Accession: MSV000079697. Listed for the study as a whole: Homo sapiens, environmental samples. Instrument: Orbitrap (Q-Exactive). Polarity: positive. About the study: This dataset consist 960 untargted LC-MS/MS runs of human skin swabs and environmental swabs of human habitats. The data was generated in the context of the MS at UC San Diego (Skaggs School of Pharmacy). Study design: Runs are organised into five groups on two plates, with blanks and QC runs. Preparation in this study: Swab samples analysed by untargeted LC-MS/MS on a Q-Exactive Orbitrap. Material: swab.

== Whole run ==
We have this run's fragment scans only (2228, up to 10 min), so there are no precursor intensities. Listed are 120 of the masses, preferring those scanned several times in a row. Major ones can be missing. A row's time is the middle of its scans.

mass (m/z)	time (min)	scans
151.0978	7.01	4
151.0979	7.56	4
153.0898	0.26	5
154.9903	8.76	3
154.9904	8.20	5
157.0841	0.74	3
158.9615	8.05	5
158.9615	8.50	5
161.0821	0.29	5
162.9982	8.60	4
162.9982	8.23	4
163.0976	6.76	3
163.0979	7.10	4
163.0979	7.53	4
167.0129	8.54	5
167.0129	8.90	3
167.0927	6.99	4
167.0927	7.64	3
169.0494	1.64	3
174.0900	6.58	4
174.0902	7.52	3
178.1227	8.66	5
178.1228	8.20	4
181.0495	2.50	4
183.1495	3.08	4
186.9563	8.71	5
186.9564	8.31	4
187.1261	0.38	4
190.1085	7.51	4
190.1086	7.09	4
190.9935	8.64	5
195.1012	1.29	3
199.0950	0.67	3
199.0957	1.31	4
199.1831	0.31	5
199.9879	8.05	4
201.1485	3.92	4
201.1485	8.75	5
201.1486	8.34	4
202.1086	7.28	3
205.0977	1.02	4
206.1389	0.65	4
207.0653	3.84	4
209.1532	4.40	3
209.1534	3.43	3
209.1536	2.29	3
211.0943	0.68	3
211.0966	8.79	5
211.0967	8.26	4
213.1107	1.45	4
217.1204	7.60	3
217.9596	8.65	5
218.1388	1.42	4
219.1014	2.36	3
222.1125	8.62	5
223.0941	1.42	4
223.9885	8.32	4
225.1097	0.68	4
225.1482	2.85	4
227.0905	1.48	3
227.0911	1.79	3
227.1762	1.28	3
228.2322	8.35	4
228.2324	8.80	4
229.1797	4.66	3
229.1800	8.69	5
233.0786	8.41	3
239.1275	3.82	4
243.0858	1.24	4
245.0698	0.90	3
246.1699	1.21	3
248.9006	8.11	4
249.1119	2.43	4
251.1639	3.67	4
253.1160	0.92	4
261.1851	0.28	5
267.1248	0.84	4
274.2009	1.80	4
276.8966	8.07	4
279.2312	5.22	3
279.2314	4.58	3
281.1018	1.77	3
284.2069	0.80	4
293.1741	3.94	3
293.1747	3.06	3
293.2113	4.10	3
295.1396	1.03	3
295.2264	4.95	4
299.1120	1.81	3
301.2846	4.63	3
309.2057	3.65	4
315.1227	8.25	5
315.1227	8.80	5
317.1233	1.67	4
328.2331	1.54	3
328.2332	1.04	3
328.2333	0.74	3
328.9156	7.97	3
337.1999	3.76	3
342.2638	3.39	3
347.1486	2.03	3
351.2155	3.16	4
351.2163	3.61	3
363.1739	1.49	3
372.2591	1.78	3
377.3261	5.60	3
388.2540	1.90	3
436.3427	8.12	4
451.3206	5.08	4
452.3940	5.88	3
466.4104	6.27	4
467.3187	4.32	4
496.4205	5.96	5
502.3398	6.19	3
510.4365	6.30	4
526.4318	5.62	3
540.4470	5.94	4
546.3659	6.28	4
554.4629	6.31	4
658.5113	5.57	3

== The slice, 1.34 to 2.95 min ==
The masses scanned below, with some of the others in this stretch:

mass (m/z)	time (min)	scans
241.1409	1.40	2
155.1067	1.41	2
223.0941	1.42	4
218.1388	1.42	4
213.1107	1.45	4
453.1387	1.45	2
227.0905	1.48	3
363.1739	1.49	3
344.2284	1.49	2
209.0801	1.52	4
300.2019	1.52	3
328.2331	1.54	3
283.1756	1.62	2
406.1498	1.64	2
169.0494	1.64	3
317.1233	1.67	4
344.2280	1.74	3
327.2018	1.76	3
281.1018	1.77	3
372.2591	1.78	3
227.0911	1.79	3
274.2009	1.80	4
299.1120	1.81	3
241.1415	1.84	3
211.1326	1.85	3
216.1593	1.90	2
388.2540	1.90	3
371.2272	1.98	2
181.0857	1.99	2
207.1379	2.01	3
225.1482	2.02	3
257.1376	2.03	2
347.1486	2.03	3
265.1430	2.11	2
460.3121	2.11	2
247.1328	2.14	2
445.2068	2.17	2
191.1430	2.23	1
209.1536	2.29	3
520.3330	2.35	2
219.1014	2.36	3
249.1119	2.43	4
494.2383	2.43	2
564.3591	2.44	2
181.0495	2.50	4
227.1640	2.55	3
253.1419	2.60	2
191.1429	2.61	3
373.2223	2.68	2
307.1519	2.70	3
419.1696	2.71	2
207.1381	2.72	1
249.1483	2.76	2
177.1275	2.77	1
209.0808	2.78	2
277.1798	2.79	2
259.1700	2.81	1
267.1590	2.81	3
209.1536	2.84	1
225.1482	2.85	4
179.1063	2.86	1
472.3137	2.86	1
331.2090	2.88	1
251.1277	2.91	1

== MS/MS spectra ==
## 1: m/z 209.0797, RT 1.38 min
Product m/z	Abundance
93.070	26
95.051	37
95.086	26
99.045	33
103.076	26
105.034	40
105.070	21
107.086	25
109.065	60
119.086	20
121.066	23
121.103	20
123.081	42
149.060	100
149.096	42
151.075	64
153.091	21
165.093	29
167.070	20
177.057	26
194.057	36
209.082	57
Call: Ion formula probably C11H13O4+. A better scan would help confirm this.
Peak formulas, by exact mass: 93.070: C7H9+ | 95.086: C7H11+ | 99.045: C5H7O2+ | 105.034: C7H5O+ | 105.070: C8H9+ | 107.086: C8H11+ | 109.065: C7H9O+ | 119.086: C9H11+ (C2H2O4 lost) | 149.060: C9H9O2+ (C2H4O2 lost) | 151.075: C9H11O2+ (C2H2O2 lost) | 153.091: C9H13O2+ (C2O2 lost) | 167.070: C9H11O3+ (C2H2O lost) | 194.057: C10H10O4+• | 209.082: C11H13O4+ (precursor)

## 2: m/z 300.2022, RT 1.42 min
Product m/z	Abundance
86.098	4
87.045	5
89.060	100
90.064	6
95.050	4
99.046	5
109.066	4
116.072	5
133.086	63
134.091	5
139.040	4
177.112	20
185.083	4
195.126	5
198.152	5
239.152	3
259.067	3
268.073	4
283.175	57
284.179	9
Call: [M+NH4]+ of C12H26O7; best candidate, uncertain: Hexaethylene glycol, OCCOCCOCCOCCOCCOCCO. A better scan would help confirm this.
Peak formulas, by exact mass: 89.060: C4H9O2+ | 133.086: C6H13O3+ | 283.175: C12H27O7+ (NH3 lost)
Possible structures for C12H26O7 [M+NH4]+ (probability): Hexaethylene glycol, OCCOCCOCCOCCOCCOCCO: 0.57 | something else: 0.43

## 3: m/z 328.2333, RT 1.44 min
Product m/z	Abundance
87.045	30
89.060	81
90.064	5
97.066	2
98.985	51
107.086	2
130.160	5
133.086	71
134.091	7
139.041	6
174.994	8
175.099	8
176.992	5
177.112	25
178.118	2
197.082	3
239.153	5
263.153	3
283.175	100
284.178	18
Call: Ion formula probably C14H34NO7+.
Peak formulas, by exact mass: 87.045: C4H7O2+ | 89.060: C4H9O2+ | 133.086: C6H13O3+ | 177.112: C8H17O4+ | 283.175: C12H27O7+ (C2H7N lost)
Possible structures for C14H30O7 [M+NH4]+ (probability): CCOCCOCCOCCOCCOCCOCCO: 0.51 | something else: 0.49

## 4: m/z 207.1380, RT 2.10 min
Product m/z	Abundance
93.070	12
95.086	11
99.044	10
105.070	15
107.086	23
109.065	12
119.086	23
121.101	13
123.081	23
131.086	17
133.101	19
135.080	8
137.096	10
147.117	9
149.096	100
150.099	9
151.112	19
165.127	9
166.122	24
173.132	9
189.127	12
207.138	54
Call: The ion is C13H19O2+.
Peak formulas, by exact mass: 93.070: C7H9+ | 95.086: C7H11+ | 99.044: C5H7O2+ | 105.070: C8H9+ | 107.086: C8H11+ | 109.065: C7H9O+ (C6H10O lost) | 119.086: C9H11+ (C4H8O2 lost) | 121.101: C9H13+ (C4H6O2 lost) | 131.086: C10H11+ (C3H8O2 lost) | 133.101: C10H13+ (C3H6O2 lost) | 137.096: C9H13O+ (C4H6O lost) | 147.117: C11H15+ (C2H4O2 lost) | 149.096: C10H13O+ (C3H6O lost) | 151.112: C10H15O+ (C3H4O lost) | 165.127: C11H17O+ (C2H2O lost) | 189.127: C13H17O+ (H2O lost) | 207.138: C13H19O2+ (precursor)

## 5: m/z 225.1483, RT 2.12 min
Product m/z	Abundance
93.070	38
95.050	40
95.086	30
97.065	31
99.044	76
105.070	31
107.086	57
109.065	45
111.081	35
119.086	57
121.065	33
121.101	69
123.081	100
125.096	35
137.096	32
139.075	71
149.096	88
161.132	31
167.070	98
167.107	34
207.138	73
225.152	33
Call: The ion is C13H21O3+.
Peak formulas, by exact mass: 93.070: C7H9+ | 95.050: C6H7O+ | 95.086: C7H11+ | 97.065: C6H9O+ | 99.044: C5H7O2+ | 105.070: C8H9+ | 107.086: C8H11+ | 109.065: C7H9O+ | 111.081: C7H11O+ | 119.086: C9H11+ | 121.065: C8H9O+ | 121.101: C9H13+ | 125.096: C8H13O+ | 137.096: C9H13O+ (C4H8O2 lost) | 139.075: C8H11O2+ (C5H10O lost) | 149.096: C10H13O+ (C3H8O2 lost) | 161.132: C12H17+ (CH2O2 + H2O lost) | 167.070: C9H11O3+ (C4H10 lost) | 167.107: C10H15O2+ (C3H6O lost) | 207.138: C13H19O2+ (H2O lost)

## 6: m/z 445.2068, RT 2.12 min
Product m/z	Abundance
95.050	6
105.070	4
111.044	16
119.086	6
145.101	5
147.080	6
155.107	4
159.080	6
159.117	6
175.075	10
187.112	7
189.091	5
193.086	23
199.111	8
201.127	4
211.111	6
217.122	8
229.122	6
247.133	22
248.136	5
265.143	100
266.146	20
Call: [M+H]+ of C21H32O10; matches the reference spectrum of CC(C=CC1(O)C2(C)COC1(C)CC(OC1OC(CO)C(O)C(O)C1O)C2)=CC(=O)O. No standard was run, so an isomer is possible.
Peak formulas, by exact mass: 95.050: C6H7O+ | 105.070: C8H9+ | 111.044: C6H7O2+ | 119.086: C9H11+ | 145.101: C11H13+ | 147.080: C10H11O+ | 159.080: C11H11O+ | 159.117: C12H15+ | 175.075: C11H11O2+ | 187.112: C13H15O+ | 189.091: C12H13O2+ | 193.086: C11H13O3+ | 199.111: C14H15O+ | 201.127: C14H17O+ | 211.111: C15H15O+ | 217.122: C14H17O2+ | 229.122: C15H17O2+ | 247.133: C15H19O3+ | 265.143: C15H21O4+

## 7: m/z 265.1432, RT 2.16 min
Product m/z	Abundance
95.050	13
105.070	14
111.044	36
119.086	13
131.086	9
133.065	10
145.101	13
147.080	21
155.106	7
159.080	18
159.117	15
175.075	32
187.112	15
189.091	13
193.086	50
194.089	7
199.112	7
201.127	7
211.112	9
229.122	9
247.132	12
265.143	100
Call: The ion is C15H21O4+.
Peak formulas, by exact mass: 95.050: C6H7O+ | 105.070: C8H9+ | 111.044: C6H7O2+ | 119.086: C9H11+ | 131.086: C10H11+ | 133.065: C9H9O+ | 145.101: C11H13+ | 147.080: C10H11O+ | 155.106: C9H15O2+ | 159.080: C11H11O+ | 159.117: C12H15+ | 175.075: C11H11O2+ (C4H10O2 lost) | 187.112: C13H15O+ (C2H6O3 lost) | 189.091: C12H13O2+ (C3H8O2 lost) | 193.086: C11H13O3+ (C4H8O lost) | 199.112: C14H15O+ | 201.127: C14H17O+ (CH2O2 + H2O lost) | 211.112: C15H15O+ (3 H2O lost) | 229.122: C15H17O2+ (2 H2O lost) | 247.132: C15H19O3+ (H2O lost) | 265.143: C15H21O4+ (precursor)

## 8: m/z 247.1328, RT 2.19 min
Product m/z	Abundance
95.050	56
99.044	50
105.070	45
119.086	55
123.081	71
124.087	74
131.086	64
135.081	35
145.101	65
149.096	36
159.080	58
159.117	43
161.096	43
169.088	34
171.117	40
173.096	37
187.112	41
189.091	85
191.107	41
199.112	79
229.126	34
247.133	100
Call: The ion is C15H19O3+.
Peak formulas, by exact mass: 95.050: C6H7O+ | 99.044: C5H7O2+ | 105.070: C8H9+ | 119.086: C9H11+ | 131.086: C10H11+ | 145.101: C11H13+ | 149.096: C10H13O+ (C5H6O2 lost) | 159.080: C11H11O+ (C4H8O2 lost) | 159.117: C12H15+ (C3H4O3 lost) | 161.096: C11H13O+ (C4H6O2 lost) | 171.117: C13H15+ (C2H4O3 lost) | 173.096: C12H13O+ (C3H6O2 lost) | 187.112: C13H15O+ (C2H4O2 lost) | 189.091: C12H13O2+ (C3H6O lost) | 191.107: C12H15O2+ (C3H4O lost) | 199.112: C14H15O+ (CH4O2 lost) | 247.133: C15H19O3+ (precursor)

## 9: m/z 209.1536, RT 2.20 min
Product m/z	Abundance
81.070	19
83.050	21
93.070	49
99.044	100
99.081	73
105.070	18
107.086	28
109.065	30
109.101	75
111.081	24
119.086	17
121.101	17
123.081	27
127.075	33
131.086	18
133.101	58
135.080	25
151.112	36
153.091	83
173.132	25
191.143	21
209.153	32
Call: The ion is C13H21O2+.
Peak formulas, by exact mass: 81.070: C6H9+ | 83.050: C5H7O+ | 93.070: C7H9+ | 99.044: C5H7O2+ | 99.081: C6H11O+ | 105.070: C8H9+ | 107.086: C8H11+ | 109.065: C7H9O+ | 109.101: C8H13+ | 111.081: C7H11O+ (C6H10O lost) | 119.086: C9H11+ (C4H10O2 lost) | 121.101: C9H13+ (C4H8O2 lost) | 127.075: C7H11O2+ (C6H10 lost) | 131.086: C10H11+ | 133.101: C10H13+ (C3H8O2 lost) | 151.112: C10H15O+ (C3H6O lost) | 153.091: C9H13O2+ (C4H8 lost) | 173.132: C13H17+ (2 H2O lost) | 191.143: C13H19O+ (H2O lost) | 209.153: C13H21O2+ (precursor)

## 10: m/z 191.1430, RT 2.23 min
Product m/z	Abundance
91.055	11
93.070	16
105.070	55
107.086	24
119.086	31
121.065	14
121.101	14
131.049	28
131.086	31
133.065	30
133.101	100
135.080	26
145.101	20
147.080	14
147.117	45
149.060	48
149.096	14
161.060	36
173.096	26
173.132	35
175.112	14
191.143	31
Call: The ion is C13H19O+.
Peak formulas, by exact mass: 91.055: C7H7+ | 93.070: C7H9+ (C6H10O lost) | 105.070: C8H9+ (C5H10O lost) | 107.086: C8H11+ (C5H8O lost) | 119.086: C9H11+ (C4H8O lost) | 121.065: C8H9O+ (C5H10 lost) | 121.101: C9H13+ (C4H6O lost) | 131.086: C10H11+ (C3H8O lost) | 133.065: C9H9O+ (C4H10 lost) | 133.101: C10H13+ (C3H6O lost) | 145.101: C11H13+ (C2H6O lost) | 147.080: C10H11O+ (C3H8 lost) | 147.117: C11H15+ (C2H4O lost) | 149.096: C10H13O+ (C3H6 lost) | 173.132: C13H17+ (H2O lost) | 175.112: C12H15O+ (CH4 lost) | 191.143: C13H19O+ (precursor)
Possible structures for C13H18O [M+H]+ (probability): 4-[(E)-but-2-enylidene]-3,5,5-trimethylcyclohex-2-en-1-one, CC=CC=C1C(C)=CC(=O)CC1(C)C: 0.12 | 4-(6,6-dimethyl-2-bicyclo[3.1.1]hept-2-enyl)but-3-en-2-one, CC(=O)C=CC1=CCC2CC1C2(C)C: 0.08 | something else: 0.80

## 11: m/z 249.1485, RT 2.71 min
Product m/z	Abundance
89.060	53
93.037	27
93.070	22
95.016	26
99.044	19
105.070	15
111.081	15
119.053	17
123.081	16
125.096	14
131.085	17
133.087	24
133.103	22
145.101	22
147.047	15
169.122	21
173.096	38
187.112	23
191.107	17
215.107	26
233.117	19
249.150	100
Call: Ion C15H21O3+, likely [M+H]+ of C15H20O3; structure open.
Peak formulas, by exact mass: 93.070: C7H9+ | 99.044: C5H7O2+ | 105.070: C8H9+ | 111.081: C7H11O+ | 125.096: C8H13O+ | 131.085: C10H11+ | 145.101: C11H13+ | 169.122: C10H17O2+ (C5H4O lost) | 173.096: C12H13O+ (C3H8O2 lost) | 187.112: C13H15O+ (C2H6O2 lost) | 191.107: C12H15O2+ (C3H6O lost) | 215.107: C14H15O2+ | 233.117: C14H17O3+ (CH4 lost) | 249.150: C15H21O3+ (precursor)

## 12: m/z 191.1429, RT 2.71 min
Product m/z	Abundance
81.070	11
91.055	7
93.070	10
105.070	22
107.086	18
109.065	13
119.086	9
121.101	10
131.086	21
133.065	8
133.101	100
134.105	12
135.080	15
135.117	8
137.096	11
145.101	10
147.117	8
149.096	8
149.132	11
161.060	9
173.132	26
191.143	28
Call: The ion is C13H19O+.
Peak formulas, by exact mass: 81.070: C6H9+ | 91.055: C7H7+ | 93.070: C7H9+ (C6H10O lost) | 105.070: C8H9+ (C5H10O lost) | 107.086: C8H11+ (C5H8O lost) | 109.065: C7H9O+ (C6H10 lost) | 119.086: C9H11+ (C4H8O lost) | 121.101: C9H13+ (C4H6O lost) | 131.086: C10H11+ (C3H8O lost) | 133.065: C9H9O+ (C4H10 lost) | 133.101: C10H13+ (C3H6O lost) | 135.117: C10H15+ (C3H4O lost) | 137.096: C9H13O+ (C4H6 lost) | 145.101: C11H13+ (C2H6O lost) | 147.117: C11H15+ (C2H4O lost) | 149.096: C10H13O+ (C3H6 lost) | 149.132: C11H17+ (C2H2O lost) | 173.132: C13H17+ (H2O lost) | 191.143: C13H19O+ (precursor)

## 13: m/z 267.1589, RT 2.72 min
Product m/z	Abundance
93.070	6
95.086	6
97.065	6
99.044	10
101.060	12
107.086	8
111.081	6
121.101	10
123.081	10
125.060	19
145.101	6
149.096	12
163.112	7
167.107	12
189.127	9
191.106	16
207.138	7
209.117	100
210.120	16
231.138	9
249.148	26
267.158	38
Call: The ion is C15H23O4+.
Peak formulas, by exact mass: 93.070: C7H9+ | 95.086: C7H11+ | 97.065: C6H9O+ | 99.044: C5H7O2+ | 101.060: C5H9O2+ | 107.086: C8H11+ | 111.081: C7H11O+ | 121.101: C9H13+ | 125.060: C7H9O2+ | 145.101: C11H13+ | 149.096: C10H13O+ | 163.112: C11H15O+ | 167.107: C10H15O2+ | 189.127: C13H17O+ (C2H6O3 lost) | 191.106: C12H15O2+ (C3H8O2 lost) | 207.138: C13H19O2+ (C2H4O2 lost) | 209.117: C12H17O3+ (C3H6O lost) | 231.138: C15H19O2+ (2 H2O lost) | 249.148: C15H21O3+ (H2O lost) | 267.158: C15H23O4+ (precursor)

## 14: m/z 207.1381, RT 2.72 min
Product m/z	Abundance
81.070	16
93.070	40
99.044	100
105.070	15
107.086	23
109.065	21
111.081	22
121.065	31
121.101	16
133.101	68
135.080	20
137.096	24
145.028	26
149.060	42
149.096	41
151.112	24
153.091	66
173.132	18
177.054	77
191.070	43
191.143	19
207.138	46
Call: The ion is C13H19O2+.
Peak formulas, by exact mass: 81.070: C6H9+ | 93.070: C7H9+ | 99.044: C5H7O2+ | 105.070: C8H9+ | 107.086: C8H11+ | 109.065: C7H9O+ (C6H10O lost) | 111.081: C7H11O+ (C6H8O lost) | 121.065: C8H9O+ (C5H10O lost) | 121.101: C9H13+ (C4H6O2 lost) | 133.101: C10H13+ (C3H6O2 lost) | 137.096: C9H13O+ (C4H6O lost) | 149.060: C9H9O2+ (C4H10 lost) | 149.096: C10H13O+ (C3H6O lost) | 151.112: C10H15O+ (C3H4O lost) | 153.091: C9H13O2+ (C4H6 lost) | 207.138: C13H19O2+ (precursor)

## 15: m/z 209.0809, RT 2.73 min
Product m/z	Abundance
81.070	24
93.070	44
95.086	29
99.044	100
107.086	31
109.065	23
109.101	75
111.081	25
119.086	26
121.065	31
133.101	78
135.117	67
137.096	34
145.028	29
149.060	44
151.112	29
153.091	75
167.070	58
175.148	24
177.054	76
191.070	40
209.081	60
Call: The ion is C11H13O4+.
Peak formulas, by exact mass: 81.070: C6H9+ | 93.070: C7H9+ | 95.086: C7H11+ | 99.044: C5H7O2+ | 107.086: C8H11+ | 109.065: C7H9O+ | 109.101: C8H13+ (C3O4 lost) | 111.081: C7H11O+ (C4H2O3 lost) | 119.086: C9H11+ (C2H2O4 lost) | 121.065: C8H9O+ (C3H4O3 lost) | 137.096: C9H13O+ (C2O3 lost) | 145.028: C9H5O2+ | 149.060: C9H9O2+ (C2H4O2 lost) | 153.091: C9H13O2+ (C2O2 lost) | 167.070: C9H11O3+ (C2H2O lost) | 177.054: C10H9O3+ (CH4O lost) | 191.070: C11H11O3+ (H2O lost) | 209.081: C11H13O4+ (precursor)

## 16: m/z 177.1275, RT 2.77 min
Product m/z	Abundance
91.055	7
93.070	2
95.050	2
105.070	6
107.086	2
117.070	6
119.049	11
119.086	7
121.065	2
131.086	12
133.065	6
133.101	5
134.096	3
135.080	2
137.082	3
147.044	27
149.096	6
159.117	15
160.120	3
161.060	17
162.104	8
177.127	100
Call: The ion is C12H17O+.
Peak formulas, by exact mass: 91.055: C7H7+ (C5H10O lost) | 93.070: C7H9+ (C5H8O lost) | 95.050: C6H7O+ (C6H10 lost) | 105.070: C8H9+ (C4H8O lost) | 107.086: C8H11+ (C4H6O lost) | 117.070: C9H9+ (C3H8O lost) | 119.049: C8H7O+ (C4H10 lost) | 119.086: C9H11+ (C3H6O lost) | 121.065: C8H9O+ (C4H8 lost) | 131.086: C10H11+ (C2H6O lost) | 133.065: C9H9O+ (C3H8 lost) | 133.101: C10H13+ (C2H4O lost) | 149.096: C10H13O+ (C2H4 lost) | 159.117: C12H15+ (H2O lost) | 162.104: C11H14O+• | 177.127: C12H17O+ (precursor)

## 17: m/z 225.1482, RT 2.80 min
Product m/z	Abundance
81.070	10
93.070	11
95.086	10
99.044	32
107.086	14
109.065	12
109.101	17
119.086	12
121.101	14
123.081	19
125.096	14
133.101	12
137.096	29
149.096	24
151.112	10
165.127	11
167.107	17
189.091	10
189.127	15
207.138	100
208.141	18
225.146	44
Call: The ion is C13H21O3+.
Peak formulas, by exact mass: 81.070: C6H9+ | 93.070: C7H9+ | 95.086: C7H11+ | 99.044: C5H7O2+ | 107.086: C8H11+ | 109.065: C7H9O+ | 109.101: C8H13+ | 119.086: C9H11+ | 121.101: C9H13+ | 125.096: C8H13O+ | 133.101: C10H13+ (C3H8O3 lost) | 137.096: C9H13O+ (C4H8O2 lost) | 149.096: C10H13O+ (C3H8O2 lost) | 151.112: C10H15O+ (C3H6O2 lost) | 165.127: C11H17O+ (C2H4O2 lost) | 167.107: C10H15O2+ (C3H6O lost) | 189.127: C13H17O+ (2 H2O lost) | 207.138: C13H19O2+ (H2O lost) | 225.146: C13H21O3+ (precursor)

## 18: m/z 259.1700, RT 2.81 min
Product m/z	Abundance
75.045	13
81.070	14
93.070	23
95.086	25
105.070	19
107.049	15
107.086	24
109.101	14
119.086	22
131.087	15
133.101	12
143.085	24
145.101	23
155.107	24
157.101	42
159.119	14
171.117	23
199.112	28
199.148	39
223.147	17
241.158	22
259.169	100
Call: Ion formula probably C17H23O2+.
Peak formulas, by exact mass: 75.045: C3H7O2+ | 81.070: C6H9+ | 93.070: C7H9+ | 95.086: C7H11+ | 105.070: C8H9+ | 107.049: C7H7O+ | 107.086: C8H11+ | 109.101: C8H13+ | 119.086: C9H11+ | 133.101: C10H13+ | 143.085: C11H11+ | 145.101: C11H13+ | 155.107: C9H15O2+ | 157.101: C12H13+ | 171.117: C13H15+ (C4H8O2 lost) | 199.112: C14H15O+ (C3H8O lost) | 199.148: C15H19+ (C2H4O2 lost) | 241.158: C17H21O+ (H2O lost) | 259.169: C17H23O2+ (precursor)

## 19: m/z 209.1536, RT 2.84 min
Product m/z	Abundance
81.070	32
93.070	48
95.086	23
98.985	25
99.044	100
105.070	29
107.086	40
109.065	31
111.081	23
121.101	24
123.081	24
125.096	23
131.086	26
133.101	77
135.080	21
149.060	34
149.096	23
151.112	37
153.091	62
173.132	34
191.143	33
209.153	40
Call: The ion is C13H21O2+.
Peak formulas, by exact mass: 81.070: C6H9+ | 93.070: C7H9+ | 95.086: C7H11+ | 99.044: C5H7O2+ | 105.070: C8H9+ | 107.086: C8H11+ | 109.065: C7H9O+ | 111.081: C7H11O+ (C6H10O lost) | 121.101: C9H13+ (C4H8O2 lost) | 125.096: C8H13O+ (C5H8O lost) | 131.086: C10H11+ | 133.101: C10H13+ (C3H8O2 lost) | 149.096: C10H13O+ (C3H8O lost) | 151.112: C10H15O+ (C3H6O lost) | 153.091: C9H13O2+ (C4H8 lost) | 173.132: C13H17+ (2 H2O lost) | 191.143: C13H19O+ (H2O lost) | 209.153: C13H21O2+ (precursor)

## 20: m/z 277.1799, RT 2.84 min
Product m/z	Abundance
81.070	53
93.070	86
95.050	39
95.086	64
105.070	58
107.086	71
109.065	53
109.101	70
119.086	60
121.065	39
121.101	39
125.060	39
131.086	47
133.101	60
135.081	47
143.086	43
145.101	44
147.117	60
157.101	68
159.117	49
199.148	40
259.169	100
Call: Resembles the [M+H]+ spectrum of 8-[3-oxo-2-[(E)-pent-2-enyl]cyclopenten-1-yl]octanoic acid (CCC=CCC1=C(CCCCCCCC(=O)O)CCC1=O, m/z 293.2111); the precursor differs by -CH4. Formula C17H24O3, [M+H]+. The scaffold is a hypothesis.
Peak formulas, by exact mass: 81.070: C6H9+ | 93.070: C7H9+ | 95.050: C6H7O+ | 95.086: C7H11+ | 105.070: C8H9+ | 107.086: C8H11+ | 109.065: C7H9O+ | 109.101: C8H13+ | 119.086: C9H11+ | 121.065: C8H9O+ | 121.101: C9H13+ | 131.086: C10H11+ | 133.101: C10H13+ | 143.086: C11H11+ | 145.101: C11H13+ | 147.117: C11H15+ | 157.101: C12H13+ | 159.117: C12H15+ | 259.169: C17H23O2+ (H2O lost)

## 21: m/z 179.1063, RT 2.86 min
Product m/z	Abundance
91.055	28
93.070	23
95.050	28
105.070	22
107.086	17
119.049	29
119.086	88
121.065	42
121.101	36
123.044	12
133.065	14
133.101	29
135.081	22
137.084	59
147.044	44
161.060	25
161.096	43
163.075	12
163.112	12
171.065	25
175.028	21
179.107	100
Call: Ion C11H15O2+, likely [M+H]+ of C11H14O2; structure open.
Peak formulas, by exact mass: 91.055: C7H7+ (C4H8O2 lost) | 93.070: C7H9+ (C4H6O2 lost) | 95.050: C6H7O+ (C5H8O lost) | 105.070: C8H9+ (C3H6O2 lost) | 107.086: C8H11+ (C3H4O2 lost) | 119.049: C8H7O+ (C3H8O lost) | 119.086: C9H11+ (C2H4O2 lost) | 121.065: C8H9O+ (C3H6O lost) | 121.101: C9H13+ (C2H2O2 lost) | 123.044: C7H7O2+ (C4H8 lost) | 133.065: C9H9O+ (C2H6O lost) | 133.101: C10H13+ (CH2O2 lost) | 161.096: C11H13O+ (H2O lost) | 163.075: C10H11O2+ (CH4 lost) | 179.107: C11H15O2+ (precursor)

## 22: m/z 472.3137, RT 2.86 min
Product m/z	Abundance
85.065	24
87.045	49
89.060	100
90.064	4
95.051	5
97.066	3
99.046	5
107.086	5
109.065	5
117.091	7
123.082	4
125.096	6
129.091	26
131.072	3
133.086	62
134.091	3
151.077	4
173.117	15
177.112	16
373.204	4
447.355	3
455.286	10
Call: Ion C21H46NO10+, likely [M+NH4]+ of C21H42O10; structure open. Class: Organooxygen compounds.
Peak formulas, by exact mass: 85.065: C5H9O+ | 87.045: C4H7O2+ | 89.060: C4H9O2+ | 107.086: C8H11+ | 109.065: C7H9O+ | 117.091: C6H13O2+ | 125.096: C8H13O+ | 129.091: C7H13O2+ | 133.086: C6H13O3+ | 173.117: C9H17O3+ | 177.112: C8H17O4+ | 455.286: C21H43O10+ (NH3 lost)
Possible structures for C21H42O10 [M+NH4]+ (probability): C=CCOCCOCCOCCOCCOCCOCCOCCOCCOCCO: 0.46 | something else: 0.54

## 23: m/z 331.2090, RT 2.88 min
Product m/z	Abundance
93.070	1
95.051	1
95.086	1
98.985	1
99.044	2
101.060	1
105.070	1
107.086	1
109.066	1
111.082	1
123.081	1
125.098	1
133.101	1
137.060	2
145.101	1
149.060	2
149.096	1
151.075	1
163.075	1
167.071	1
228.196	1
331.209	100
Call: Ion C15H32NaO6+, likely [M+Na]+ of C15H32O6; structure open. This ion alone may not settle the call.
Peak formulas, by exact mass: 93.070: C7H9+ | 95.086: C7H11+ | 99.044: C5H7O2+ | 101.060: C5H9O2+ | 105.070: C8H9+ | 107.086: C8H11+ | 133.101: C10H13+ | 137.060: C8H9O2+ | 145.101: C11H13+ | 149.096: C10H13O+ | 151.075: C9H11O2+ | 331.209: C15H32NaO6+ (precursor)

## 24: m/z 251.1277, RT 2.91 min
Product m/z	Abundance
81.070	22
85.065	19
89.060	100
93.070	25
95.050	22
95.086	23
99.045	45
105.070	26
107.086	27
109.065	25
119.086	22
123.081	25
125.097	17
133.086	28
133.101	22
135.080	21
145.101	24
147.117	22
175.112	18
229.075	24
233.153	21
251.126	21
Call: The ion is C14H19O4+.
Peak formulas, by exact mass: 81.070: C6H9+ | 85.065: C5H9O+ | 93.070: C7H9+ | 95.050: C6H7O+ | 95.086: C7H11+ | 99.045: C5H7O2+ | 105.070: C8H9+ | 107.086: C8H11+ | 109.065: C7H9O+ | 119.086: C9H11+ | 125.097: C8H13O+ | 133.101: C10H13+ | 145.101: C11H13+ | 147.117: C11H15+ | 175.112: C12H15O+ (C2H4O3 lost) | 251.126: C14H19O4+ (precursor)

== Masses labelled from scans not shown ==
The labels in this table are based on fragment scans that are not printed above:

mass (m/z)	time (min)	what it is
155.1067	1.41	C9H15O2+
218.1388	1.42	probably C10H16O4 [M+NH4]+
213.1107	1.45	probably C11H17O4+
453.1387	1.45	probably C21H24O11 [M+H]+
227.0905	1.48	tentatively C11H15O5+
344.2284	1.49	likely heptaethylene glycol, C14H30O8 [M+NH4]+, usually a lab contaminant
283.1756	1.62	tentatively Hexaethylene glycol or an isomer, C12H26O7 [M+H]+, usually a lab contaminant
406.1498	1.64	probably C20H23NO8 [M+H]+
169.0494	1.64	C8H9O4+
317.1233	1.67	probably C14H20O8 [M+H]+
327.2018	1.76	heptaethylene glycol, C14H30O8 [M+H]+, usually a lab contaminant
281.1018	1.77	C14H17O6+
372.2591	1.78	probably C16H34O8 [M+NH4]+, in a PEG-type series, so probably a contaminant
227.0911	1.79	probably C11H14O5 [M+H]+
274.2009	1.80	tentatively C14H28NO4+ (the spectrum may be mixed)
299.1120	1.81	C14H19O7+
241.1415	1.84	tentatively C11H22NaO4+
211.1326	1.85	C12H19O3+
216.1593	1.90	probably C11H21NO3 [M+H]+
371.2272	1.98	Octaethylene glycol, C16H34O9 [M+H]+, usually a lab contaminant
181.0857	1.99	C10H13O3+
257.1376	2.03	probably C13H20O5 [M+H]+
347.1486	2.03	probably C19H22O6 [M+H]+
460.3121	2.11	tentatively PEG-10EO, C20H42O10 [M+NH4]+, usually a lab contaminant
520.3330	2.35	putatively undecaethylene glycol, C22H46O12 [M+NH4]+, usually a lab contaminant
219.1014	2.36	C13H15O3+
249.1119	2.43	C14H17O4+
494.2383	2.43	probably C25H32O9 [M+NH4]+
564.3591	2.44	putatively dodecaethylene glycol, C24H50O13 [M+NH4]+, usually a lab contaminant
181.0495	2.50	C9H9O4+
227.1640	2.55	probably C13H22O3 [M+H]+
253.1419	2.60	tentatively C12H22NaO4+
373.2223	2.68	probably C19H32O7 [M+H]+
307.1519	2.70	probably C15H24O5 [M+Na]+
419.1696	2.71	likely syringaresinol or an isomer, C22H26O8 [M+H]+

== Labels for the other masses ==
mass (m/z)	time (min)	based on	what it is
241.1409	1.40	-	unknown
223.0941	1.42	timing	probably [M+Na]+ of the molecule that gives 218.1388 (C10H16O4)
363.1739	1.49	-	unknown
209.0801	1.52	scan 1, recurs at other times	tentatively C11H13O4+ (perhaps background, or a peak's tail)
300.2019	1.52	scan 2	tentatively Hexaethylene glycol, C12H26O7 [M+NH4]+, usually a lab contaminant
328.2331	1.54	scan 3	tentatively C14H34NO7+, in a PEG-type series, so probably a contaminant
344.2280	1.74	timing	probably [M+NH4]+ of the molecule that gives 327.2018 (heptaethylene glycol), usually a lab contaminant
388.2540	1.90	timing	probably [M+NH4]+ of the molecule that gives 371.2272 (Octaethylene glycol), usually a lab contaminant
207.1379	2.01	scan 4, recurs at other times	C13H19O2+ (perhaps background, or a peak's tail)
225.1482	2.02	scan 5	C13H21O3+
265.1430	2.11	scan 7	C15H21O4+
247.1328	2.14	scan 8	C15H19O3+
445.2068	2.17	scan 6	putatively CC(C=CC1(O)C2(C)COC1(C)CC(OC1OC(CO)C(O)C(O)C1O)C2)=CC(=O)O or an isomer, C21H32O10 [M+H]+
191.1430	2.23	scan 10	C13H19O+
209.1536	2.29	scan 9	C13H21O2+
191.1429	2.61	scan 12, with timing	probably [M+H-2H2O]+ of the molecule that gives 227.1640 (C13H22O3)
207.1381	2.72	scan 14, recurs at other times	C13H19O2+ (perhaps background, or a peak's tail)
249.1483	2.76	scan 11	probably C15H20O3 [M+H]+
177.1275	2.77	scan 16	C12H17O+
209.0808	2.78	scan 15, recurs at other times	C11H13O4+ (perhaps background, or a peak's tail)
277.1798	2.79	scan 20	probably C17H24O3 [M+H]+
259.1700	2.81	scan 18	tentatively C17H23O2+
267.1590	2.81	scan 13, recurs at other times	C15H23O4+ (perhaps background, or a peak's tail)
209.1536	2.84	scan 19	C13H21O2+
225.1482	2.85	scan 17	C13H21O3+
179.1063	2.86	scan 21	probably C11H14O2 [M+H]+
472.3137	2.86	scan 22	probably C21H42O10 [M+NH4]+
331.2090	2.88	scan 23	probably C15H32O6 [M+Na]+
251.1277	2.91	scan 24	C14H19O4+

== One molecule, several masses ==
- At 1.42 min, 2 masses probably come from one molecule, C10H16O4: 218.1388 [M+NH4]+ and 223.0941 [M+Na]+.
- At 1.76 min, 2 masses probably come from one molecule, heptaethylene glycol (C14H30O8), usually a lab contaminant: 327.2018 [M+H]+ and 344.2280 [M+NH4]+.
- At 1.98 min, 2 masses probably come from one molecule, Octaethylene glycol (C16H34O9), usually a lab contaminant: 371.2272 [M+H]+ and 388.2540 [M+NH4]+.
- At 2.55 min, 2 masses probably come from one molecule, C13H22O3: 227.1640 [M+H]+ and 191.1429 [M+H-2H2O]+.